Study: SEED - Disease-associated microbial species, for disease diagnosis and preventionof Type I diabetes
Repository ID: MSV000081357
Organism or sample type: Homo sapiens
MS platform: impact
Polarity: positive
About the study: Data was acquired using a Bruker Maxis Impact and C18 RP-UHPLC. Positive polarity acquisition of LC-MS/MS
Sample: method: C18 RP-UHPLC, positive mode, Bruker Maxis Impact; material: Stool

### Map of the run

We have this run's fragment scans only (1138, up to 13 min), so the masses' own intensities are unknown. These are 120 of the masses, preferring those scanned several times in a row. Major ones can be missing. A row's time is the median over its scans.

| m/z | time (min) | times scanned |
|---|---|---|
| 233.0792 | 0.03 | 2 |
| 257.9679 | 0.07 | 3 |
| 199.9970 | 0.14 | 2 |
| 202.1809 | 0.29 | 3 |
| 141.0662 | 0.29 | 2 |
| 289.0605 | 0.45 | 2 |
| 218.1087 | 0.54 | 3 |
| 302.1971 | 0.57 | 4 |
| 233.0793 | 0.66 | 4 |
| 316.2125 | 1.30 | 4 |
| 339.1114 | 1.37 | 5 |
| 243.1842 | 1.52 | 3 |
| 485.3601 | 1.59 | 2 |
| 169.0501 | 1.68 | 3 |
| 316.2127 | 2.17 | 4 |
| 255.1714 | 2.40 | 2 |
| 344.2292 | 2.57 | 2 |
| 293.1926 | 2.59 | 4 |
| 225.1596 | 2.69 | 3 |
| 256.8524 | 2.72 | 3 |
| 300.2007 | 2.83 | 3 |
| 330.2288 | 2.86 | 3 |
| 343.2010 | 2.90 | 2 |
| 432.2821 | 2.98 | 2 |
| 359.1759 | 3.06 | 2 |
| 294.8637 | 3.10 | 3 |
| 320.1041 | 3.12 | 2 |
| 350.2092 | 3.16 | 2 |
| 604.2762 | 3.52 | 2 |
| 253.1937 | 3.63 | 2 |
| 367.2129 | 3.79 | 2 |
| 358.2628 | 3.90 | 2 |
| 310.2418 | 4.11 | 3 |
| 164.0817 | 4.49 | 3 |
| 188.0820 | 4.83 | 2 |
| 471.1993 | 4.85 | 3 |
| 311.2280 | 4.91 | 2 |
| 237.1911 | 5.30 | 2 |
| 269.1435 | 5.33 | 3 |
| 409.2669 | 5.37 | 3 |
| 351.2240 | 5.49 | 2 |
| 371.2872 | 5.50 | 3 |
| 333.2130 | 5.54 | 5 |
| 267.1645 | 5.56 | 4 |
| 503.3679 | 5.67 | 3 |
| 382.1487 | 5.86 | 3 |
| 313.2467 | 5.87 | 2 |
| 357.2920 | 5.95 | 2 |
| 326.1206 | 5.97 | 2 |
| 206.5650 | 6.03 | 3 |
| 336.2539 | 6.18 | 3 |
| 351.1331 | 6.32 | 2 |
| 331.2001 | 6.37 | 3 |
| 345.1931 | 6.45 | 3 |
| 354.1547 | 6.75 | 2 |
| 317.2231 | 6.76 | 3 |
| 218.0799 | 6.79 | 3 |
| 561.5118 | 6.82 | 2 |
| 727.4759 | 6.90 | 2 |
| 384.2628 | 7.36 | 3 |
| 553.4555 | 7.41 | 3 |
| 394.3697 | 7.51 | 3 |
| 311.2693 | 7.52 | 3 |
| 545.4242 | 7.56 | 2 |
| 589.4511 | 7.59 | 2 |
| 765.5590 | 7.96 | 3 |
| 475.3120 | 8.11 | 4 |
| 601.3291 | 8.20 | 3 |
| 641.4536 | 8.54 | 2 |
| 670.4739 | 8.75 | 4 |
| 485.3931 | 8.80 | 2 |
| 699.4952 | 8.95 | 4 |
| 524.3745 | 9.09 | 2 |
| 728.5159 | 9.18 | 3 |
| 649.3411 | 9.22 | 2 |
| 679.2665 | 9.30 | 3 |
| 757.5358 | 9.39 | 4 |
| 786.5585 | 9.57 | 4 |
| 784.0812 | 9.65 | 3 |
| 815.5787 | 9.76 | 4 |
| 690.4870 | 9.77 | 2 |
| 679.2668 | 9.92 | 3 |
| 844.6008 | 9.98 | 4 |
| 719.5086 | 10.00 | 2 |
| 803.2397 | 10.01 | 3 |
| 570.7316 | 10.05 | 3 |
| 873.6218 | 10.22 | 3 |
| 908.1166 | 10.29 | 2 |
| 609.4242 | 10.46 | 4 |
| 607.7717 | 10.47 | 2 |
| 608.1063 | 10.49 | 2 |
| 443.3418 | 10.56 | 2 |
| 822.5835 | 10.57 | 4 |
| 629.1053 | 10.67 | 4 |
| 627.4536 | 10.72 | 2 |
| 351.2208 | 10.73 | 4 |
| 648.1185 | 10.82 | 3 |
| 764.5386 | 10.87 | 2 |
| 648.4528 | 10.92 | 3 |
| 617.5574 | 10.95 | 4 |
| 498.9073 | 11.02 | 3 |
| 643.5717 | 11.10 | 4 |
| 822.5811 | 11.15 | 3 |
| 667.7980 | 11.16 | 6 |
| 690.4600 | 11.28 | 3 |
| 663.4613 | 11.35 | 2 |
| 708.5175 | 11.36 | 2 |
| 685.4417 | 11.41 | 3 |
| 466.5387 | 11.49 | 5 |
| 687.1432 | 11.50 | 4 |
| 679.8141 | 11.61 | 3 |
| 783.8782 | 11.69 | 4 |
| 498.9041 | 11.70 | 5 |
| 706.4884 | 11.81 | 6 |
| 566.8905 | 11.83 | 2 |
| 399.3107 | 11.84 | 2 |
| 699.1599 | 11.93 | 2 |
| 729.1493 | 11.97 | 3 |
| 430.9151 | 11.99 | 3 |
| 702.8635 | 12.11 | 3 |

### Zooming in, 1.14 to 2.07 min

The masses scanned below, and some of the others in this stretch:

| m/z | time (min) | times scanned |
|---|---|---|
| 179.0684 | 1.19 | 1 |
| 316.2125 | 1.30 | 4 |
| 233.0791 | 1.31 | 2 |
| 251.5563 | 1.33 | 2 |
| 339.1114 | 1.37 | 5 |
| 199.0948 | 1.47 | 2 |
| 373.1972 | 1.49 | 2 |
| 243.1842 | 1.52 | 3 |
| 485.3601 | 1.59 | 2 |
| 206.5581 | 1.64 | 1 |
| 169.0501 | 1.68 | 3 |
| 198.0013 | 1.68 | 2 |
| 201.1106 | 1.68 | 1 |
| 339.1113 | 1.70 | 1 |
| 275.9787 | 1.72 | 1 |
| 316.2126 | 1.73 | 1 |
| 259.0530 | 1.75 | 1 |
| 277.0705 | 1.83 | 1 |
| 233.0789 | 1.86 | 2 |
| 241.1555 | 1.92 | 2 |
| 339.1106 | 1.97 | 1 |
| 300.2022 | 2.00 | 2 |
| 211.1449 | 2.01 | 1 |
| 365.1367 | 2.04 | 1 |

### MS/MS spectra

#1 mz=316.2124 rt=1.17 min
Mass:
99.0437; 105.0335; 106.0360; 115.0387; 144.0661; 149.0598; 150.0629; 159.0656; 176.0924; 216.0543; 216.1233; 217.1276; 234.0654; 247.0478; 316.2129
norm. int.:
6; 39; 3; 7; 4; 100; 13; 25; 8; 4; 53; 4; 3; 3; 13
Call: [M+H]+ of C16H29NO5; a weak lead is COC(=O)CCC(=O)OCCN1C(C)(C)CC(O)CC1(C)C or something close to it. Confidence 0.52.
Annotated peaks: 316.2129 precursor | 216.1233 C10H18NO4+ loss of C6H12O | 176.0924 C7H14NO4+ loss of C9H16O | 159.0656 C7H11O4+ loss of C9H19NO | 149.0598 C9H9O2+ | 115.0387 C5H7O3+ | 105.0335 C7H5O+ | 99.0437 C5H7O2+
Possible structures for C16H29NO5 [M+H]+ (probability): COC(=O)CCC(=O)OCCN1C(C)(C)CC(O)CC1(C)C (0.41) | C=C(CC(=O)OC)OOCCN1C(C)(C)CC(O)CC1(C)C (0.07) | COC(=O)CCC(=O)OCCN1C(C)(C)CCC(O)C1(C)C (0.05) | other (0.47)

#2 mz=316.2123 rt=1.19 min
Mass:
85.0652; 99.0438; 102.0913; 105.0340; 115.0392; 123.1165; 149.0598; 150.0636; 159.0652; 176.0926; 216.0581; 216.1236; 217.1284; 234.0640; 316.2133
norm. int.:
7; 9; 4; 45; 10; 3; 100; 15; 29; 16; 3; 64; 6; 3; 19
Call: [M+H]+ of C16H29NO5; a weak lead is COC(=O)CCC(=O)OCCN1C(C)(C)CC(O)CC1(C)C or something close to it. Confidence 0.52.
Annotated peaks: 316.2133 precursor | 216.1236 C10H18NO4+ loss of C6H12O | 176.0926 C7H14NO4+ loss of C9H16O | 159.0652 C7H11O4+ loss of C9H19NO | 149.0598 C9H9O2+ | 115.0392 C5H7O3+ | 105.0340 C7H5O+ | 99.0438 C5H7O2+ | 85.0652 C5H9O+
Possible structures for C16H29NO5 [M+H]+ (probability): COC(=O)CCC(=O)OCCN1C(C)(C)CC(O)CC1(C)C (0.41) | C=C(CC(=O)OC)OOCCN1C(C)(C)CC(O)CC1(C)C (0.07) | COC(=O)CCC(=O)OCCN1C(C)(C)CCC(O)C1(C)C (0.05) | other (0.47)

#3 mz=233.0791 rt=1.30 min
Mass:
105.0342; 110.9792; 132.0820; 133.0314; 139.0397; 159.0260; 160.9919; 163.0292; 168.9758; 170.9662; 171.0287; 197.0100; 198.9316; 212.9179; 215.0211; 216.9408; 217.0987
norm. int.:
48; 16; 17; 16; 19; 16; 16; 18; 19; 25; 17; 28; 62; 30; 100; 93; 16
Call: Likely inorganic or metal-containing ion. A better scan would help confirm this. Confidence 0.75.

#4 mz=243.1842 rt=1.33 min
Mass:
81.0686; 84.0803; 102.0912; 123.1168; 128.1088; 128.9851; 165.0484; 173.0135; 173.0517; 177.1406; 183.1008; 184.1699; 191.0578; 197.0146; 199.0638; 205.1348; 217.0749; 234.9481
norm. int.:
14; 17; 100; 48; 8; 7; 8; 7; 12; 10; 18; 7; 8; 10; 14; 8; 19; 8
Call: Low-mass fragments fit 128.1088 C7H14NO+, 84.0803 C5H10N+. Commonly read as 84.0803 (lysine or pipecolate immonium), though other structures fit. Formula: undetermined. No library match.

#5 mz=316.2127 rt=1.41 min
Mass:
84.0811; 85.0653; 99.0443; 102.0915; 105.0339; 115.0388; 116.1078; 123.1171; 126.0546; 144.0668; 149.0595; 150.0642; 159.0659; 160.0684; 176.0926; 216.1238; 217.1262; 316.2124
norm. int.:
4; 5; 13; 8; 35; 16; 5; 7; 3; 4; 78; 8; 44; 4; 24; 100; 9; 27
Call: [M+H]+ of C16H29NO5; a weak lead is COC(=O)CCC(=O)OCCN1C(C)(C)CC(O)CC1(C)C or something close to it. Confidence 0.52.
Annotated peaks: 316.2124 precursor | 216.1238 C10H18NO4+ loss of C6H12O | 176.0926 C7H14NO4+ loss of C9H16O | 159.0659 C7H11O4+ loss of C9H19NO | 149.0595 C9H9O2+ | 144.0668 C6H10NO3+ loss of C10H20O2 | 123.1171 C9H15+ loss of C7H15NO5 | 116.1078 C6H14NO+ | 115.0388 C5H7O3+ | 105.0339 C7H5O+ | 102.0915 C5H12NO+ | 99.0443 C5H7O2+ | 85.0653 C5H9O+ | 84.0811 C5H10N+
Possible structures for C16H29NO5 [M+H]+ (probability): COC(=O)CCC(=O)OCCN1C(C)(C)CC(O)CC1(C)C (0.41) | C=C(CC(=O)OC)OOCCN1C(C)(C)CC(O)CC1(C)C (0.07) | COC(=O)CCC(=O)OCCN1C(C)(C)CCC(O)C1(C)C (0.05) | other (0.47)

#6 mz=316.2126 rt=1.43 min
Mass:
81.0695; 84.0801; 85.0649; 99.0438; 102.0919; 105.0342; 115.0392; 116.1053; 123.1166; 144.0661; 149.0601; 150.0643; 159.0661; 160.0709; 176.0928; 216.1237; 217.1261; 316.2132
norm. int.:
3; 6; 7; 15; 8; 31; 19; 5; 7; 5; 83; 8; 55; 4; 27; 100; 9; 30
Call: [M+H]+ of C16H29NO5; a weak lead is COC(=O)CCC(=O)OCCN1C(C)(C)CC(O)CC1(C)C or something close to it. Confidence 0.52.
Annotated peaks: 316.2132 precursor | 216.1237 C10H18NO4+ loss of C6H12O | 176.0928 C7H14NO4+ loss of C9H16O | 159.0661 C7H11O4+ loss of C9H19NO | 149.0601 C9H9O2+ | 144.0661 C6H10NO3+ loss of C10H20O2 | 123.1166 C9H15+ loss of C7H15NO5 | 116.1053 C6H14NO+ | 115.0392 C5H7O3+ | 105.0342 C7H5O+ | 102.0919 C5H12NO+ | 99.0438 C5H7O2+ | 85.0649 C5H9O+ | 84.0801 C5H10N+
Possible structures for C16H29NO5 [M+H]+ (probability): COC(=O)CCC(=O)OCCN1C(C)(C)CC(O)CC1(C)C (0.41) | C=C(CC(=O)OC)OOCCN1C(C)(C)CC(O)CC1(C)C (0.07) | COC(=O)CCC(=O)OCCN1C(C)(C)CCC(O)C1(C)C (0.05) | other (0.47)

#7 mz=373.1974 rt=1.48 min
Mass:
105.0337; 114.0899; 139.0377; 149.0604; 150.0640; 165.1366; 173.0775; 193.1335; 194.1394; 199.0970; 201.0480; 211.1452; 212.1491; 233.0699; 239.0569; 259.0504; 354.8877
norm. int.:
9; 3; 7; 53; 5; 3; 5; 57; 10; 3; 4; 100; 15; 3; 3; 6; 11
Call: Best ion formula, uncertain: C17H29N2O7+. Confidence 0.61.
Annotated peaks: 211.1452 C11H19N2O2+ loss of C6H10O5 | 193.1335 C11H17N2O+ loss of C6H12O6 | 149.0604 C9H9O2+ | 139.0377 C7H7O3+ | 105.0337 C7H5O+

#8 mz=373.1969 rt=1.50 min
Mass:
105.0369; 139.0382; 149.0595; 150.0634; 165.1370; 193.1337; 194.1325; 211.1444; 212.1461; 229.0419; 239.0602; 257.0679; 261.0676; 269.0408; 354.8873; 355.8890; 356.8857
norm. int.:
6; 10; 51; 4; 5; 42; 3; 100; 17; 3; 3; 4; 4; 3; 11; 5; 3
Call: Best ion formula, uncertain: C17H29N2O7+. Confidence 0.61.
Annotated peaks: 257.0679 C11H13O7+ loss of C6H16N2 | 211.1444 C11H19N2O2+ loss of C6H10O5 | 193.1337 C11H17N2O+ loss of C6H12O6 | 165.1370 C10H17N2+ | 149.0595 C9H9O2+ | 139.0382 C7H7O3+

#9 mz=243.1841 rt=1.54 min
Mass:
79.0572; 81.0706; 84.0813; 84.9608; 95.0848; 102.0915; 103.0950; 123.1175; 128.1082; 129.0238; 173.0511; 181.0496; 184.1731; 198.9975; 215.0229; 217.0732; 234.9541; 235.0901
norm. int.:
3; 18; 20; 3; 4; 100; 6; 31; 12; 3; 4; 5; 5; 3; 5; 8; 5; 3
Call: Low-mass fragments fit 123.1175 C9H15+, 84.0813 C5H10N+, 81.0706 C6H9+. Commonly read as 84.0813 (lysine or pipecolate immonium), though other structures fit. Formula: undetermined. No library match.

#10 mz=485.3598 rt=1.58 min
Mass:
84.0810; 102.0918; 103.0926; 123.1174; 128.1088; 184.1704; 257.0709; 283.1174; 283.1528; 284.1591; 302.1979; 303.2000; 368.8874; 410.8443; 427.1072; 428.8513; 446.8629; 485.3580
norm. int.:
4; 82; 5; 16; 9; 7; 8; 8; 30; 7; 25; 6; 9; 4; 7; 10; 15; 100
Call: [M+H]+ of C26H48N2O6; a weak lead is CC1(C)CC(OC(=O)CCC(=O)OC2CC(C)(C)N(CCO)C(C)(C)C2)CC(C)(C)N1CCO or something close to it. Confidence 0.52.
Annotated peaks: 485.3580 precursor | 302.1979 C15H28NO5+ loss of C11H21NO | 283.1528 C15H23O5+ | 184.1704 C11H22NO+ | 128.1088 C7H14NO+ | 123.1174 C9H15+ | 102.0918 C5H12NO+ | 84.0810 C5H10N+
Possible structures for C26H48N2O6 [M+H]+ (probability): CC1(C)CC(OC(=O)CCC(=O)OC2CC(C)(C)N(CCO)C(C)(C)C2)CC(C)(C)N1CCO (0.39) | CCON1C(C)(C)CC(OC(=O)CCC(=O)OC2CC(C)(C)N(OCC)C(C)(C)C2)CC1(C)C (0.06) | other (0.55)

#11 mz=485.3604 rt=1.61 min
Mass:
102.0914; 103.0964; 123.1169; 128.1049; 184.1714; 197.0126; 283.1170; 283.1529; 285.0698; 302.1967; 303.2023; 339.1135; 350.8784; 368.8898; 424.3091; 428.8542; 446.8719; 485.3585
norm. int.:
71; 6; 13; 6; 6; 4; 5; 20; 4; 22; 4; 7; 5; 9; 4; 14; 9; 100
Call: [M+H]+ of C26H48N2O6; best candidate, uncertain: CC1(C)CC(OC(=O)CCC(=O)OC2CC(C)(C)N(CCO)C(C)(C)C2)CC(C)(C)N1CCO. Confidence 0.67.
Annotated peaks: 485.3585 precursor | 424.3091 C24H42NO5+ loss of C2H7NO | 302.1967 C15H28NO5+ loss of C11H21NO | 283.1529 C15H23O5+ | 184.1714 C11H22NO+ | 123.1169 C9H15+ | 102.0914 C5H12NO+
Possible structures for C26H48N2O6 [M+H]+ (probability): CC1(C)CC(OC(=O)CCC(=O)OC2CC(C)(C)N(CCO)C(C)(C)C2)CC(C)(C)N1CCO (0.67) | CCON1C(C)(C)CC(OC(=O)CCC(=O)OC2CC(C)(C)N(OCC)C(C)(C)C2)CC1(C)C (0.04) | other (0.29)

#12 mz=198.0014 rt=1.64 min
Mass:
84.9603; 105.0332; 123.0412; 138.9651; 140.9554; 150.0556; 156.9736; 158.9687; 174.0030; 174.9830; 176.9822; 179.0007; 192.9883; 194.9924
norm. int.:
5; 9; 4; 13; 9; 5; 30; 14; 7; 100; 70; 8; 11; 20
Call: Likely inorganic or metal-containing ion. Confidence 0.80.

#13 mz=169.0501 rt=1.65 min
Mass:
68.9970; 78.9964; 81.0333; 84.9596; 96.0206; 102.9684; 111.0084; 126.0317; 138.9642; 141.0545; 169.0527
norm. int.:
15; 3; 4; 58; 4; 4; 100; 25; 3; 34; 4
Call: [M+H]+ of C8H8O4; best candidate, uncertain: 2,6-Dimethoxyquinone, COC1=CC(=O)C=C(OC)C1=O. Confidence 0.59.
Annotated peaks: 141.0545 C7H9O3+ loss of CO | 111.0084 C5H3O3+ loss of C3H6O | 81.0333 C5H5O+ loss of C3H4O3 | 68.9970 C3HO2+ loss of C5H8O2
Possible structures for C8H8O4 [M+H]+ (probability): 2,6-Dimethoxyquinone, COC1=CC(=O)C=C(OC)C1=O (0.59) | 2,5-Dimethoxy-1,4-benzoquinone, COC1=CC(=O)C(OC)=CC1=O (0.14) | 4,5-dimethoxycyclohexa-3,5-diene-1,2-dione, COC1=CC(=O)C(=O)C=C1OC (0.05) | 3,5-dimethoxycyclohexa-3,5-diene-1,2-dione, COC1=CC(=O)C(=O)C(OC)=C1 (0.04) | other (0.18)

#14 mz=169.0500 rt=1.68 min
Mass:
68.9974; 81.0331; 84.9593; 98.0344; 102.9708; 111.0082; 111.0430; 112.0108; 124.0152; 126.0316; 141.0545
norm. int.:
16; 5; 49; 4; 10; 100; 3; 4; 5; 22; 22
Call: [M+H]+ of C8H8O4; best candidate, uncertain: 2,6-Dimethoxyquinone, COC1=CC(=O)C=C(OC)C1=O. Confidence 0.59.
Annotated peaks: 141.0545 C7H9O3+ loss of CO | 111.0082 C5H3O3+ loss of C3H6O | 81.0331 C5H5O+ loss of C3H4O3 | 68.9974 C3HO2+ loss of C5H8O2
Possible structures for C8H8O4 [M+H]+ (probability): 2,6-Dimethoxyquinone, COC1=CC(=O)C=C(OC)C1=O (0.59) | 2,5-Dimethoxy-1,4-benzoquinone, COC1=CC(=O)C(OC)=CC1=O (0.14) | 4,5-dimethoxycyclohexa-3,5-diene-1,2-dione, COC1=CC(=O)C(=O)C=C1OC (0.05) | 3,5-dimethoxycyclohexa-3,5-diene-1,2-dione, COC1=CC(=O)C(=O)C(OC)=C1 (0.04) | other (0.18)

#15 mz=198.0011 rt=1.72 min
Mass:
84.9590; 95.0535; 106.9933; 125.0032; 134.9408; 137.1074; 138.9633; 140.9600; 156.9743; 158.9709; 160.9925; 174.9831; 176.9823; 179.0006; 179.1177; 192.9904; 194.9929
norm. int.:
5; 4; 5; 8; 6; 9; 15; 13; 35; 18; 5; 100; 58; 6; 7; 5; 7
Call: Likely inorganic or metal-containing ion. Confidence 0.80.

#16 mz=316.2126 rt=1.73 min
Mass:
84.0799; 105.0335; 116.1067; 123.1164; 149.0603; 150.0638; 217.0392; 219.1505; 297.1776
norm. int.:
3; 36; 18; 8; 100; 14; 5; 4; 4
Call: Best ion formula, uncertain: C16H30NO5+. Confidence 0.66.
Annotated peaks: 149.0603 C9H9O2+ | 123.1164 C9H15+ loss of C7H15NO5 | 105.0335 C7H5O+

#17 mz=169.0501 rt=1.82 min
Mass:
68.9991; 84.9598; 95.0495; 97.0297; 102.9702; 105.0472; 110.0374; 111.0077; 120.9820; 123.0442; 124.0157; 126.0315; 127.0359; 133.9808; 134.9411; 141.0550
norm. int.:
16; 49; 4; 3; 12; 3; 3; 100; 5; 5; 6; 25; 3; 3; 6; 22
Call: [M+H]+ of C8H8O4; best candidate, uncertain: 2,6-Dimethoxyquinone, COC1=CC(=O)C=C(OC)C1=O. Confidence 0.58. Likely class: Organooxygen compounds.
Annotated peaks: 141.0550 C7H9O3+ loss of CO | 123.0442 C7H7O2+ loss of CH2O2 | 111.0077 C5H3O3+ loss of C3H6O | 68.9991 C3HO2+ loss of C5H8O2
Possible structures for C8H8O4 [M+H]+ (probability): 2,6-Dimethoxyquinone, COC1=CC(=O)C=C(OC)C1=O (0.58) | 2,5-Dimethoxy-1,4-benzoquinone, COC1=CC(=O)C(OC)=CC1=O (0.14) | 4,5-dimethoxycyclohexa-3,5-diene-1,2-dione, COC1=CC(=O)C(=O)C=C1OC (0.05) | 3,5-dimethoxycyclohexa-3,5-diene-1,2-dione, COC1=CC(=O)C(=O)C(OC)=C1 (0.04) | other (0.19)

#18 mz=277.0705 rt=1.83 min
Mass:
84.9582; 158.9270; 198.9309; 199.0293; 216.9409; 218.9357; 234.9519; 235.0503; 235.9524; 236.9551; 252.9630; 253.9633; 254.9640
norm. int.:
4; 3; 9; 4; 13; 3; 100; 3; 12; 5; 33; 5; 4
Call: Likely inorganic or metal-containing ion. Confidence 0.80.

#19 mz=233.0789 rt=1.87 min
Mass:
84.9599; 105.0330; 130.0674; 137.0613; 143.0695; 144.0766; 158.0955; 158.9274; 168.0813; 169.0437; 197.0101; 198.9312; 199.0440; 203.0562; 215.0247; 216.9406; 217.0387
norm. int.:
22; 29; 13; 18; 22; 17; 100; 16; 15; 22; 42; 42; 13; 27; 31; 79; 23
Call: Ion formula C11H14NaO4+; adduct and structure open. Another ion of the same compound would help confirm this. Much of the strong signal is not assigned to this ion.

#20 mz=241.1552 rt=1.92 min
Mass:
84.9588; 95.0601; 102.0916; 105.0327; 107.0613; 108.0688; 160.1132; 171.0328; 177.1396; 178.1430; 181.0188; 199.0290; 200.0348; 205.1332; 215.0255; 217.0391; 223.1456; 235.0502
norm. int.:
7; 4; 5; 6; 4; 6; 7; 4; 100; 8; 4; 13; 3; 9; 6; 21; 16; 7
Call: Best ion formula, uncertain: C12H21N2O3+. May be an in-source fragment. Confidence 0.58.
Annotated peaks: 223.1456 C12H19N2O2+ loss of H2O | 205.1332 C12H17N2O+ loss of 2 H2O | 177.1396 C11H17N2+ loss of CH2O2 + H2O | 160.1132 C11H14N+ | 107.0613 C6H7N2+ loss of C6H14O3 | 105.0327 C7H5O+ | 102.0916 C5H12NO+ loss of C7H9NO2 | 95.0601 C5H7N2+ loss of C7H14O3

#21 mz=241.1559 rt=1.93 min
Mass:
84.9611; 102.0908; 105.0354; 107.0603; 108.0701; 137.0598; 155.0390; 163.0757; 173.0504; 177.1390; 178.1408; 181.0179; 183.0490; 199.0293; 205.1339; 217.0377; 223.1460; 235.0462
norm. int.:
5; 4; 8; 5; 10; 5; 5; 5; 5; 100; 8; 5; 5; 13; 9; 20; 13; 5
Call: Neutral losses: H2O to 223.1460, CH2O2 + H2O to 177.1390. Candidate ion formulas, none certain: C12H21N2O3+, score 0.72. The first would be C12H20N2O3 as [M+H]+. If C12H21N2O3+: peaks explained: 223.1460 C12H19N2O2+, 205.1339 C12H17N2O+, 177.1390 C11H17N2+, 163.0757 C10H11O2+, 137.0598 C8H9O2+, 107.0603 C6H7N2+, 105.0354 C7H5O+, 102.0908 C5H12NO+. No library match.

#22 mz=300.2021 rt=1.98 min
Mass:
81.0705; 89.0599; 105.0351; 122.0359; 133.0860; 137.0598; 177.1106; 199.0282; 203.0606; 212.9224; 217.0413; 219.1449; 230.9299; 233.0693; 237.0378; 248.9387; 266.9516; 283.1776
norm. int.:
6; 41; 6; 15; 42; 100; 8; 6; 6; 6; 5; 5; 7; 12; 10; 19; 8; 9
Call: Likely Hexaethylene glycol, OCCOCCOCCOCCOCCOCCO (C12H26O7, [M+NH4]+). Confidence 0.89. Likely class: Organooxygen compounds.
Annotated peaks: 283.1776 C12H27O7+ loss of NH3 | 137.0598 C8H9O2+ | 133.0860 C6H13O3+ (piece *CCOCCOCCO) | 105.0351 C7H5O+ | 89.0599 C4H9O2+ (piece *CCOCCO) | 81.0705 C6H9+
Possible structures for C12H26O7 [M+NH4]+ (probability): Hexaethylene glycol, OCCOCCOCCOCCOCCOCCO (0.89) | other (0.11)

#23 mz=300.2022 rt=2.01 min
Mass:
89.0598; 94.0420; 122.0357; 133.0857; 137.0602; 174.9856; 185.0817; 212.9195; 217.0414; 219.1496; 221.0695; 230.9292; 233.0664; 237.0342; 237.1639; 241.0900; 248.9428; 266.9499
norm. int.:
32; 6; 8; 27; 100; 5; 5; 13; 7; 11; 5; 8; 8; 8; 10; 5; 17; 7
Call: Likely Hexaethylene glycol, OCCOCCOCCOCCOCCOCCO (C12H26O7, [M+NH4]+). A better scan would help confirm this. Confidence 0.80.
Annotated peaks: 137.0602 C8H9O2+ | 133.0857 C6H13O3+ (piece *CCOCCOCCO) | 89.0598 C4H9O2+ (piece *CCOCCO)
Possible structures for C12H26O7 [M+NH4]+ (probability): Hexaethylene glycol, OCCOCCOCCOCCOCCOCCO (0.80) | other (0.20)

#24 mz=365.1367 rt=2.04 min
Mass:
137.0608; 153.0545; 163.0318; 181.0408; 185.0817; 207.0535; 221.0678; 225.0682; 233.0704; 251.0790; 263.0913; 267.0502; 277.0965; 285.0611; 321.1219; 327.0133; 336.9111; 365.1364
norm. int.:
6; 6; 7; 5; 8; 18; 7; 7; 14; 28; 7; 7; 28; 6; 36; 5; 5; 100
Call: Ion formula C20H22NaO5+; adduct and structure open. Another ion of the same compound would help confirm this.

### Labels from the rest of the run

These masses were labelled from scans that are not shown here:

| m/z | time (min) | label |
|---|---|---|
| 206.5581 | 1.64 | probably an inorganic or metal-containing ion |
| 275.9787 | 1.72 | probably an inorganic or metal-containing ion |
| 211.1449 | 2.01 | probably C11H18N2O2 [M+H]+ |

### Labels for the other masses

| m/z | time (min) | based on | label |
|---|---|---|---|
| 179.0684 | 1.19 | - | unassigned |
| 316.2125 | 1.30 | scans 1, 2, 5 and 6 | tentatively COC(=O)CCC(=O)OCCN1C(C)(C)CC(O)CC1(C)C or an isomer, C16H29NO5 [M+H]+, usually a lab contaminant |
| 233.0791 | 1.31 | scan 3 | probably an inorganic or metal-containing ion |
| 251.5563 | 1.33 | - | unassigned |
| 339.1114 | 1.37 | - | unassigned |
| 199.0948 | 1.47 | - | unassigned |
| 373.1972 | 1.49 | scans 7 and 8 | tentatively C17H29N2O7+ |
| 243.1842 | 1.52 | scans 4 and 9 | unassigned |
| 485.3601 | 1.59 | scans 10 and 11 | tentatively CC1(C)CC(OC(=O)CCC(=O)OC2CC(C)(C)N(CCO)C(C)(C)C2)CC(C)(C)N1CCO or an isomer, C26H48N2O6 [M+H]+, usually a lab contaminant |
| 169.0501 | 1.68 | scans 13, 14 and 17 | tentatively 2,6-Dimethoxyquinone, C8H8O4 [M+H]+ |
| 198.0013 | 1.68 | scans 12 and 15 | probably an inorganic or metal-containing ion |
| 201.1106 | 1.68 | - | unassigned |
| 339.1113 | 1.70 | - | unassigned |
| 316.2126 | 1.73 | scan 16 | tentatively C16H30NO5+ |
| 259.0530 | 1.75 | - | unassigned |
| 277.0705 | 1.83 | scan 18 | probably an inorganic or metal-containing ion |
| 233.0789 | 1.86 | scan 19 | probably C11H14NaO4+ (the spectrum may be mixed) |
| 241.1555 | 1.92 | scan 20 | tentatively C12H21N2O3+ |
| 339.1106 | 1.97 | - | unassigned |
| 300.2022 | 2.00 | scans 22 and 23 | likely Hexaethylene glycol, C12H26O7 [M+NH4]+, usually a lab contaminant |
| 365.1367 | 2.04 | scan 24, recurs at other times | probably C20H22NaO5+ (perhaps background, or a peak's tail) |